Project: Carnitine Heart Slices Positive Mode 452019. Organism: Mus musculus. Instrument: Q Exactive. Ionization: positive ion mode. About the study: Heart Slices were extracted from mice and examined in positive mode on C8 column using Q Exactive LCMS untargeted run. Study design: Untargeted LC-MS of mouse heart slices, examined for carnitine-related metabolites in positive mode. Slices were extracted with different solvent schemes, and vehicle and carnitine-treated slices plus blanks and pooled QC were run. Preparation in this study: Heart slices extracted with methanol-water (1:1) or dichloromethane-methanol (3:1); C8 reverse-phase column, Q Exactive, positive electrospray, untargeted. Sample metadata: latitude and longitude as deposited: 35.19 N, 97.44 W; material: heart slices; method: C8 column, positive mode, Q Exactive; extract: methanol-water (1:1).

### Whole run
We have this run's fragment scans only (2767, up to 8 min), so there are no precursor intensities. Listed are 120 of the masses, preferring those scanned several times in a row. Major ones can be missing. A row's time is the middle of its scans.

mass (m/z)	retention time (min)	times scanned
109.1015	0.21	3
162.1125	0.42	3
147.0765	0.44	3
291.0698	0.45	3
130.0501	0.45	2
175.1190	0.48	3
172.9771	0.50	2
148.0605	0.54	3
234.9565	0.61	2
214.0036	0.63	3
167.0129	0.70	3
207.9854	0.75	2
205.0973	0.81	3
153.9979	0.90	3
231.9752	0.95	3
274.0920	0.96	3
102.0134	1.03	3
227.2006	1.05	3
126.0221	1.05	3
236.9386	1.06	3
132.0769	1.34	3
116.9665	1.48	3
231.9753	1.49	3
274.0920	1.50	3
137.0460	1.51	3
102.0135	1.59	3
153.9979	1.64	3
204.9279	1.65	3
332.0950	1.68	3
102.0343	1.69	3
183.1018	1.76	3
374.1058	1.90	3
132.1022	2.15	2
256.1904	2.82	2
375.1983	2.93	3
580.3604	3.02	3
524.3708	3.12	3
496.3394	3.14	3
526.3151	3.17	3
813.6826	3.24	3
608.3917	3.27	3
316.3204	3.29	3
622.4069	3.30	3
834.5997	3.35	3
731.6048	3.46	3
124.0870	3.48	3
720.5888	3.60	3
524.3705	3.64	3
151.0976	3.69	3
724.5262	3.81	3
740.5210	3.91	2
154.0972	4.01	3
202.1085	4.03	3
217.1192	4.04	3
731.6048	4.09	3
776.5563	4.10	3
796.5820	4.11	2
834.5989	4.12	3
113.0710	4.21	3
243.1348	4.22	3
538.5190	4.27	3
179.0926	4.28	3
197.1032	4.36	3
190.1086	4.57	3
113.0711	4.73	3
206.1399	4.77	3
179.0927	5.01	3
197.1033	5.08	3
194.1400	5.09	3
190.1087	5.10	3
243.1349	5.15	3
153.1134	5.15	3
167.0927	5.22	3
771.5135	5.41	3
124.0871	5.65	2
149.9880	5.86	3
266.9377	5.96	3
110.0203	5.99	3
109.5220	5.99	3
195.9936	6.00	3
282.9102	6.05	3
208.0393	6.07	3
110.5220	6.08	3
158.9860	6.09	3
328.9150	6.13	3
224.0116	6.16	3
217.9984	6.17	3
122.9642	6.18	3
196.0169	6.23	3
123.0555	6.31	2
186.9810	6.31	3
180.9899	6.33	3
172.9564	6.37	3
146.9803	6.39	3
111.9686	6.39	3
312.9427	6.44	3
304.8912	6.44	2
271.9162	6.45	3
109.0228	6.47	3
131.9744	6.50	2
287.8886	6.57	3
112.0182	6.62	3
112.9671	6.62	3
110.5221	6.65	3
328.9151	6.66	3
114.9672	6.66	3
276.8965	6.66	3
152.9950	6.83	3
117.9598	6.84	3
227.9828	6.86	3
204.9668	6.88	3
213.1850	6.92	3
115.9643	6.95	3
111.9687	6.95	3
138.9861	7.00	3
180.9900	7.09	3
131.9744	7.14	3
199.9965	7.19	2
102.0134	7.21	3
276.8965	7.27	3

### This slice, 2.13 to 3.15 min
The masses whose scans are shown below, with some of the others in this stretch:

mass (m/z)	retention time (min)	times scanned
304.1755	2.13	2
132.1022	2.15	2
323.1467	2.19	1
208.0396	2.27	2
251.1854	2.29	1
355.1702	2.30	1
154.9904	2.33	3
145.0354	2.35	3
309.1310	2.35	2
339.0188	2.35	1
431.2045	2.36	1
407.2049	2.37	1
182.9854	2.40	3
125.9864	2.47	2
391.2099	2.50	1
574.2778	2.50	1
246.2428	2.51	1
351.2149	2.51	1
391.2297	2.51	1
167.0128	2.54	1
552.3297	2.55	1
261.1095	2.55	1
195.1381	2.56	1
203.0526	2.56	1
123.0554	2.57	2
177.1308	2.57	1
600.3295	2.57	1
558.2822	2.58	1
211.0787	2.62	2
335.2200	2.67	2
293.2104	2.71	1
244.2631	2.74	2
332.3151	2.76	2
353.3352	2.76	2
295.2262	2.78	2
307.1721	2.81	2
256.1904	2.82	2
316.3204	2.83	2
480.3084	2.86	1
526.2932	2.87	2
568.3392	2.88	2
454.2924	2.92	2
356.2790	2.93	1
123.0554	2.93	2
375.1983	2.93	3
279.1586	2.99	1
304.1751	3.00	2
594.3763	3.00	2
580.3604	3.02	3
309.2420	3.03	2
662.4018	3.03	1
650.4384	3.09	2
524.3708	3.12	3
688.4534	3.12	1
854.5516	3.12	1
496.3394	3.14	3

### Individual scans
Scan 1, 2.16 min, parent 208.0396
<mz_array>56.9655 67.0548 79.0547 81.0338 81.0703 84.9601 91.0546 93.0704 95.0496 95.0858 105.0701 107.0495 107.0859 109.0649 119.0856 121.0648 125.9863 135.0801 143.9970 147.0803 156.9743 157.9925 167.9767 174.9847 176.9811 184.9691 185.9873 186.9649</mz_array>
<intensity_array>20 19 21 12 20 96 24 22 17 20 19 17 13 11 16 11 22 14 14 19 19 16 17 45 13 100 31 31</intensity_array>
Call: Fragments with one fitting formula: 67.0548 C5H7+. No confident formula. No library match.

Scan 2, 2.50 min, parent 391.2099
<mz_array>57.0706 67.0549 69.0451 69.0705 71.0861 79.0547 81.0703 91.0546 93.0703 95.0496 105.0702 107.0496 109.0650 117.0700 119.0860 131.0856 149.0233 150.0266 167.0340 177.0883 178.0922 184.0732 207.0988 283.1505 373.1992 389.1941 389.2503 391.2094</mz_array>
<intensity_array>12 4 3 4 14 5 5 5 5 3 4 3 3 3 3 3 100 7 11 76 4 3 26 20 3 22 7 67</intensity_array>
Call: Best ion formula, uncertain: C20H32NaO6+.
Annotated peaks:
- 391.2094 precursor
- 207.0988 C10H16NaO3+
- 177.0883 C9H14NaO2+
- 167.0340 C8H7O4+
- 149.0233 C8H5O3+
- 93.0703 C7H9+
- 91.0546 C7H7+
- 81.0703 C6H9+
- 79.0547 C6H7+
- 71.0861 C5H11+
- 67.0549 C5H7+
- 57.0706 C4H9+

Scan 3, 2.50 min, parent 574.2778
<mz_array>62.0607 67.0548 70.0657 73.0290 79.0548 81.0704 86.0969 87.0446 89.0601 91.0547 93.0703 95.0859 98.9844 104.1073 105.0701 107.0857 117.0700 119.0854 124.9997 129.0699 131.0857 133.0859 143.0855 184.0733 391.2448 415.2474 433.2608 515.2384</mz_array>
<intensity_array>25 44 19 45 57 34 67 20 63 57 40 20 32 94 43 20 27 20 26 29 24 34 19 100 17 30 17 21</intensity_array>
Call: Mass differences fit C2H8NO4P to 433.2608. Tentative formulas, best first: C27H45NO10P+ 0.54. Under C27H45NO10P+: assigned ions: 433.2608 C25H37O6+, 184.0733 C5H15NO4P+, 143.0855 C11H11+, 133.0859 C6H13O3+, 131.0857 C10H11+, 129.0699 C10H9+, 124.9997 C2H6O4P+, 119.0854 C9H11+, 117.0700 C9H9+, 107.0857 C8H11+, 105.0701 C8H9+, 104.1073 C5H14NO+, 98.9844 H4O4P+, 95.0859 C7H11+, 93.0703 C7H9+, 91.0547 C7H7+, 89.0601 C4H9O2+, 87.0446 C4H7O2+, 86.0969 C5H12N+, 81.0704 C6H9+, 79.0548 C6H7+, 73.0290 C3H5O2+, 70.0657 C4H8N+, 67.0548 C5H7+, 62.0607 C2H8NO+. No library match.

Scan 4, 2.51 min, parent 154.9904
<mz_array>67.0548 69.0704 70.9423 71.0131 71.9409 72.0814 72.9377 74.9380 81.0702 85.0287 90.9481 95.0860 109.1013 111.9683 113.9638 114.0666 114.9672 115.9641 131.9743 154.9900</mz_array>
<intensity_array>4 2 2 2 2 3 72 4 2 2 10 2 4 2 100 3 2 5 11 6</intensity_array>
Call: Likely inorganic or metal-containing ion.

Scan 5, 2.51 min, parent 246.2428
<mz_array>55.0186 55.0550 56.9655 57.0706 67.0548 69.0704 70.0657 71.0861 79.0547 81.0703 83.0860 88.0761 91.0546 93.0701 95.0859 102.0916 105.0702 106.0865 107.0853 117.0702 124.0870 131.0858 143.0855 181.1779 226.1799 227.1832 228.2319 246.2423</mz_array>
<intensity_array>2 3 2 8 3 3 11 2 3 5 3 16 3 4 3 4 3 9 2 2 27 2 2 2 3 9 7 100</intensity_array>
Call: Composition C14H32NO2+; not identified further.
Annotated peaks:
- 246.2423 precursor
- 228.2319 C14H30NO+ (loss of H2O)
- 107.0853 C8H11+
- 95.0859 C7H11+
- 93.0701 C7H9+
- 83.0860 C6H11+
- 81.0703 C6H9+
- 79.0547 C6H7+
- 71.0861 C5H11+
- 69.0704 C5H9+
- 67.0548 C5H7+
- 57.0706 C4H9+
- 55.0550 C4H7+
- 55.0186 C3H3O+

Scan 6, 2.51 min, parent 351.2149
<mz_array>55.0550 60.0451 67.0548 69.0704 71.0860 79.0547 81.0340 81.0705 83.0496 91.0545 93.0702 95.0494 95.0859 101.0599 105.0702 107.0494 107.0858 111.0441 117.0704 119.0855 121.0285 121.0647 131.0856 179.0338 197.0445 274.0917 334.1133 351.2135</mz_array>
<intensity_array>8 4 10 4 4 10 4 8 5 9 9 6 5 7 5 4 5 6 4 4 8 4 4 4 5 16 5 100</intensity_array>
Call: Fragments with one fitting formula: 131.0856 C10H11+, 119.0855 C9H11+, 117.0704 C9H9+, 107.0858 C8H11+, 107.0494 C7H7O+, 105.0702 C8H9+, 101.0599 C5H9O2+, 95.0859 C7H11+, 95.0494 C6H7O+, 93.0702 C7H9+, 91.0545 C7H7+, 83.0496 C5H7O+, 81.0705 C6H9+, 81.0340 C5H5O+, 79.0547 C6H7+, 71.0860 C5H11+, 69.0704 C5H9+, 67.0548 C5H7+, 60.0451 C2H6NO+, 55.0550 C4H7+. Possible markers: 91.0545 (benzyl or tropylium). No confident formula. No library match.

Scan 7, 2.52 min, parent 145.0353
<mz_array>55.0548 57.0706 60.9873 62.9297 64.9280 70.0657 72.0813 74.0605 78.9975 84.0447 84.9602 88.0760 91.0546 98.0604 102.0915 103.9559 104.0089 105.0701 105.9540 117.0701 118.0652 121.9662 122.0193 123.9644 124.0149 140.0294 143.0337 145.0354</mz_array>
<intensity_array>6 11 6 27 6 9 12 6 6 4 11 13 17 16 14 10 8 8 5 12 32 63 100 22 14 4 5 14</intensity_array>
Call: Fragments with one fitting formula: 74.0605 C3H8NO+. No confident formula. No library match.

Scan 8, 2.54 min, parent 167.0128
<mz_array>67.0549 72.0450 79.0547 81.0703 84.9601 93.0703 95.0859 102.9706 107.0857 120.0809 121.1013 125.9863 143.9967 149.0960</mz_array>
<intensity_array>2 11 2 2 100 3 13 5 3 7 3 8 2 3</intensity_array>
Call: Fragments with one fitting formula: 72.0450 C3H6NO+. No confident formula. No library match.

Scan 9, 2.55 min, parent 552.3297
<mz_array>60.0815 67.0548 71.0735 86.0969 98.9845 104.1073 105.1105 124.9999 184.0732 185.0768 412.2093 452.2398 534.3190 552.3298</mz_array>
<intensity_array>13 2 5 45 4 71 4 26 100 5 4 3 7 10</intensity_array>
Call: A weak lead: LPC 18:2;O2, C26H50NO9P, [M+H]+.
Annotated peaks:
- 552.3298 precursor
- 534.3190 C26H49NO8P+ (loss of H2O)
- 184.0732 C5H15NO4P+
- 124.9999 C2H6O4P+
- 104.1073 C5H14NO+
- 86.0969 C5H12N+
- 60.0815 C3H10N+

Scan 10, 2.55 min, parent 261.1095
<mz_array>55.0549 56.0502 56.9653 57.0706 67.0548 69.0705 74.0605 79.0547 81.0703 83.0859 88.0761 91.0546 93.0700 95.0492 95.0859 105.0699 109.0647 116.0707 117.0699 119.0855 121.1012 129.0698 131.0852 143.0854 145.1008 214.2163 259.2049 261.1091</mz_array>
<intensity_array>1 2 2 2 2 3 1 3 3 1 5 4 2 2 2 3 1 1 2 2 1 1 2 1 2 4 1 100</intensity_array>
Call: C13H18NaO4+; most likely C13H18O4 as [M+Na]+. No structure assigned.
Annotated peaks:
- 261.1091 precursor
- 145.1008 C11H13+
- 143.0854 C11H11+
- 131.0852 C10H11+
- 129.0698 C10H9+
- 121.1012 C9H13+
- 119.0855 C9H11+
- 117.0699 C9H9+
- 109.0647 C7H9O+
- 105.0699 C8H9+
- 95.0859 C7H11+
- 95.0492 C6H7O+
- 93.0700 C7H9+
- 91.0546 C7H7+
- 83.0859 C6H11+
- 81.0703 C6H9+
- 79.0547 C6H7+
- 69.0705 C5H9+
- 67.0548 C5H7+
- 57.0706 C4H9+
- 55.0549 C4H7+

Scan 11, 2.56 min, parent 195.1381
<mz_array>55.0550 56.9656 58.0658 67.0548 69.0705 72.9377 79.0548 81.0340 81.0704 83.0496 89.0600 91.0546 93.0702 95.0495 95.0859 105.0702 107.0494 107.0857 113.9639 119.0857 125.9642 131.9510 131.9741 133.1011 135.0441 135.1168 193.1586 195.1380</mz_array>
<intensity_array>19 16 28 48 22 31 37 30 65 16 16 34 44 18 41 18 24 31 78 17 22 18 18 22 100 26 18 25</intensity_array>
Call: Composition C12H19O2+; not identified further.
Annotated peaks:
- 195.1380 precursor
- 135.1168 C10H15+ (loss of C2H4O2)
- 133.1011 C10H13+ (loss of C2H6O2)
- 119.0857 C9H11+ (loss of C3H8O2)
- 107.0857 C8H11+ (loss of C4H8O2)
- 107.0494 C7H7O+ (loss of C5H12O)
- 105.0702 C8H9+ (loss of C4H10O2)
- 95.0859 C7H11+
- 95.0495 C6H7O+
- 93.0702 C7H9+
- 91.0546 C7H7+
- 83.0496 C5H7O+
- 81.0704 C6H9+
- 81.0340 C5H5O+
- 79.0548 C6H7+
- 69.0705 C5H9+
- 67.0548 C5H7+
- 55.0550 C4H7+

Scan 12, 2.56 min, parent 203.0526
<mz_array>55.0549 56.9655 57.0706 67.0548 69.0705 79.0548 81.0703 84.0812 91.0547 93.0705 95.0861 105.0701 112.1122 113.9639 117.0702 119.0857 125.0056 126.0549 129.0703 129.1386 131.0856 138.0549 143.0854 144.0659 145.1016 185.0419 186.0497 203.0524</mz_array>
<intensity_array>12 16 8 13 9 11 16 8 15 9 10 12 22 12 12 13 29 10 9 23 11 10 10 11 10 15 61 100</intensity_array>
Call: Mass differences fit H2O to 185.0419, C6H6 to 125.0056. Fragments with one fitting formula: 143.0854 C11H11+, 131.0856 C10H11+, 129.0703 C10H9+, 117.0702 C9H9+, 105.0701 C8H9+, 91.0547 C7H7+, 79.0548 C6H7+. Possible markers: 91.0547 (benzyl or tropylium). No confident formula. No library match.

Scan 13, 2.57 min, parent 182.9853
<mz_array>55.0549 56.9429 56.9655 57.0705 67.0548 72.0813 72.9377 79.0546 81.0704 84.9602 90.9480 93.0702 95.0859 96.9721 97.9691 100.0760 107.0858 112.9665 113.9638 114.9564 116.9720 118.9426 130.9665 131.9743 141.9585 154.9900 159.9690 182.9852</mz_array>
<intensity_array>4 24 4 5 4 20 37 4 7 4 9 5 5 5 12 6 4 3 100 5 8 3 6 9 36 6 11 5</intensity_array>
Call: Likely inorganic or metal-containing ion.

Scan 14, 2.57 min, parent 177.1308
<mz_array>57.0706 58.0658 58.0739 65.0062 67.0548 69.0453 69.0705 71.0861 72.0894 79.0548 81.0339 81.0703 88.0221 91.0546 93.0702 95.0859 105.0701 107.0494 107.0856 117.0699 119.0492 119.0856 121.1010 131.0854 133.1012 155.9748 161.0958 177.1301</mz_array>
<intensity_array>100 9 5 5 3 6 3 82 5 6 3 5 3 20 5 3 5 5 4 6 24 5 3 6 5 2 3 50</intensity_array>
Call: C9H21OS+; most likely C9H20OS as [M+H]+. No structure assigned.
Annotated peaks:
- 177.1301 precursor
- 81.0703 C6H9+
- 71.0861 C5H11+
- 65.0062 CH5OS+
- 57.0706 C4H9+

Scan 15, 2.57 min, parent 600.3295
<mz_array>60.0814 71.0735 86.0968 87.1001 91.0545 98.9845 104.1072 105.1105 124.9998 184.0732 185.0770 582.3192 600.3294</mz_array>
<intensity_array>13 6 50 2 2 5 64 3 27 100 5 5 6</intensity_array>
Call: C30H51NO9P+; most likely C30H50NO9P as [M+H]+. No structure assigned. Class: Glycerophospholipids.
Annotated peaks:
- 600.3294 precursor
- 582.3192 C30H49NO8P+ (loss of H2O)
- 184.0732 C5H15NO4P+
- 124.9998 C2H6O4P+
- 104.1072 C5H14NO+
- 98.9845 H4O4P+
- 86.0968 C5H12N+
- 60.0814 C3H10N+

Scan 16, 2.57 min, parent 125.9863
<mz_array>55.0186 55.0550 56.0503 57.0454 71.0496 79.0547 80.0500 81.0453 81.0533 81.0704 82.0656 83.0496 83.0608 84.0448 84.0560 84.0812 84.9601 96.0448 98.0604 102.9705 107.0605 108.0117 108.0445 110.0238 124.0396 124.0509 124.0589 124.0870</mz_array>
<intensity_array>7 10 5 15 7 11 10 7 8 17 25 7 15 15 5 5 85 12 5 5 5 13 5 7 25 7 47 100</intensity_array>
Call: No confident formula. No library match.

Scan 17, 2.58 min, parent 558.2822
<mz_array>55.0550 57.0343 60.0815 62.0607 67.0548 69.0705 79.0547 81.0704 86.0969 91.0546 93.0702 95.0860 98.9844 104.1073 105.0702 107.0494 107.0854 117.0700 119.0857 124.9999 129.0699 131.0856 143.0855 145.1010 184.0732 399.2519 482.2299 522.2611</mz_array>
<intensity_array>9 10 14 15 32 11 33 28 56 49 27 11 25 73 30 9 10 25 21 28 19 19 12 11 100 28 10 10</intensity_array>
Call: Tentative formulas, best first: C27H45NO9P+ 0.66. If right, neutral C27H44NO9P, [M+H]+. Under C27H45NO9P+: peaks explained: 522.2611 C27H41NO7P+, 482.2299 C24H37NO7P+, 399.2519 C18H40O7P+, 184.0732 C5H15NO4P+, 145.1010 C11H13+, 143.0855 C11H11+, 131.0856 C10H11+, 129.0699 C10H9+, 124.9999 C2H6O4P+, 119.0857 C9H11+, 117.0700 C9H9+, 107.0854 C8H11+, 107.0494 C7H7O+, 105.0702 C8H9+, 104.1073 C5H14NO+, 98.9844 H4O4P+, 95.0860 C7H11+, 93.0702 C7H9+, 91.0546 C7H7+, 86.0969 C5H12N+, 81.0704 C6H9+, 79.0547 C6H7+, 69.0705 C5H9+, 67.0548 C5H7+, 62.0607 C2H8NO+, 60.0815 C3H10N+, 57.0343 C3H5O+, 55.0550 C4H7+. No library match.

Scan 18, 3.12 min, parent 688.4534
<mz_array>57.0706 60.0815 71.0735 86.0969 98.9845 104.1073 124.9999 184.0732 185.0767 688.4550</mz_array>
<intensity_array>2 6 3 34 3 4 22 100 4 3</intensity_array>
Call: Best ion formula, uncertain: C36H67NO9P+. Class: Glycerophospholipids.
Annotated peaks:
- 688.4550 precursor
- 184.0732 C5H15NO4P+
- 124.9999 C2H6O4P+
- 86.0969 C5H12N+
- 60.0815 C3H10N+

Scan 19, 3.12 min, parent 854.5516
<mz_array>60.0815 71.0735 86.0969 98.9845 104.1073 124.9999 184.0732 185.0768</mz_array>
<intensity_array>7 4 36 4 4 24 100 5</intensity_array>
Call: A weak lead: PC 38:6;O3, C46H80NO11P, [M+H]+.
Annotated peaks:
- 184.0732 C5H15NO4P+
- 124.9999 C2H6O4P+
- 86.0969 C5H12N+
- 60.0815 C3H10N+

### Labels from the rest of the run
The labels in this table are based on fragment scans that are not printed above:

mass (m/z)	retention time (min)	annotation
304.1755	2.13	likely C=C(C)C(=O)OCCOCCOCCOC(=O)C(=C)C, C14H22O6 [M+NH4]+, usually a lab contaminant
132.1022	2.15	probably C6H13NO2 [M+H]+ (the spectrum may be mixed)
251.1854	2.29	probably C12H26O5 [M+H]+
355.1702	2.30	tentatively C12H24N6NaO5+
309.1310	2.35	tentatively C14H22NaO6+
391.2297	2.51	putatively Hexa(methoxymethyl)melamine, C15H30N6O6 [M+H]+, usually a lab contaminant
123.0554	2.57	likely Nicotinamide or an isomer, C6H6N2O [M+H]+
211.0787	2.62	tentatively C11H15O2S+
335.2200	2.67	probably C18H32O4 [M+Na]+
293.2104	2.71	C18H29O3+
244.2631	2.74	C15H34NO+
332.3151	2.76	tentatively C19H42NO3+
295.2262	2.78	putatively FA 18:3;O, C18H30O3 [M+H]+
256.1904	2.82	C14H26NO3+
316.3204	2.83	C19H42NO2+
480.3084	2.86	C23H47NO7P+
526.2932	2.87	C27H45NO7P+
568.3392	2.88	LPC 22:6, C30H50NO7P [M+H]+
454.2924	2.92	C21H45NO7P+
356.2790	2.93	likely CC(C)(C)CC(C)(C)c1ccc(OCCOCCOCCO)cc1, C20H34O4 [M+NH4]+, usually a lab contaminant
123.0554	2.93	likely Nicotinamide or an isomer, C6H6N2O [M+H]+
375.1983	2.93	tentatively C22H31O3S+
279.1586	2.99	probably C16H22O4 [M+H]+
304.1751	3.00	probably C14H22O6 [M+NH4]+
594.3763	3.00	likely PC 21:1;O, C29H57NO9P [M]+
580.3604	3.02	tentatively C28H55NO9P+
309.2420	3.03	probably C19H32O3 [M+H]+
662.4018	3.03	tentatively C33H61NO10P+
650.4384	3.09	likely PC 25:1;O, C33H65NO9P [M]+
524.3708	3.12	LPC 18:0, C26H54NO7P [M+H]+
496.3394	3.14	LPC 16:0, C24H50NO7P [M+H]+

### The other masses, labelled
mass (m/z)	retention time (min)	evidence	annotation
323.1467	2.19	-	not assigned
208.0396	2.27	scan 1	not assigned
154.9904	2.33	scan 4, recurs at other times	probably an inorganic or metal-containing ion (perhaps background, or a peak's tail)
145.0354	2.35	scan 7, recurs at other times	not assigned (perhaps background, or a peak's tail)
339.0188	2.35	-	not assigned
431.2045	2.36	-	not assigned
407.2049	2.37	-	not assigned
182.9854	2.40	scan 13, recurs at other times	probably an inorganic or metal-containing ion (perhaps background, or a peak's tail)
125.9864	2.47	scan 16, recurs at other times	not assigned (perhaps background, or a peak's tail)
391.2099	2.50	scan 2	tentatively C20H32NaO6+
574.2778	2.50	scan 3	not assigned
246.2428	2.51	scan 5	C14H32NO2+
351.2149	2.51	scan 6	not assigned
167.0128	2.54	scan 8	not assigned
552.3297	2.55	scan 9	tentatively LPC 18:2;O2, C26H50NO9P [M+H]+
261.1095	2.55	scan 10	probably C13H18O4 [M+Na]+
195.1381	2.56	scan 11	C12H19O2+
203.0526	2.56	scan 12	not assigned
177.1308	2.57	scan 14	probably C9H20OS [M+H]+
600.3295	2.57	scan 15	probably C30H50NO9P [M+H]+
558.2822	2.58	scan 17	not assigned
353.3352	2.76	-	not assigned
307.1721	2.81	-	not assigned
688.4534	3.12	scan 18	tentatively C36H67NO9P+
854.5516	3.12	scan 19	tentatively PC 38:6;O3, C46H80NO11P [M+H]+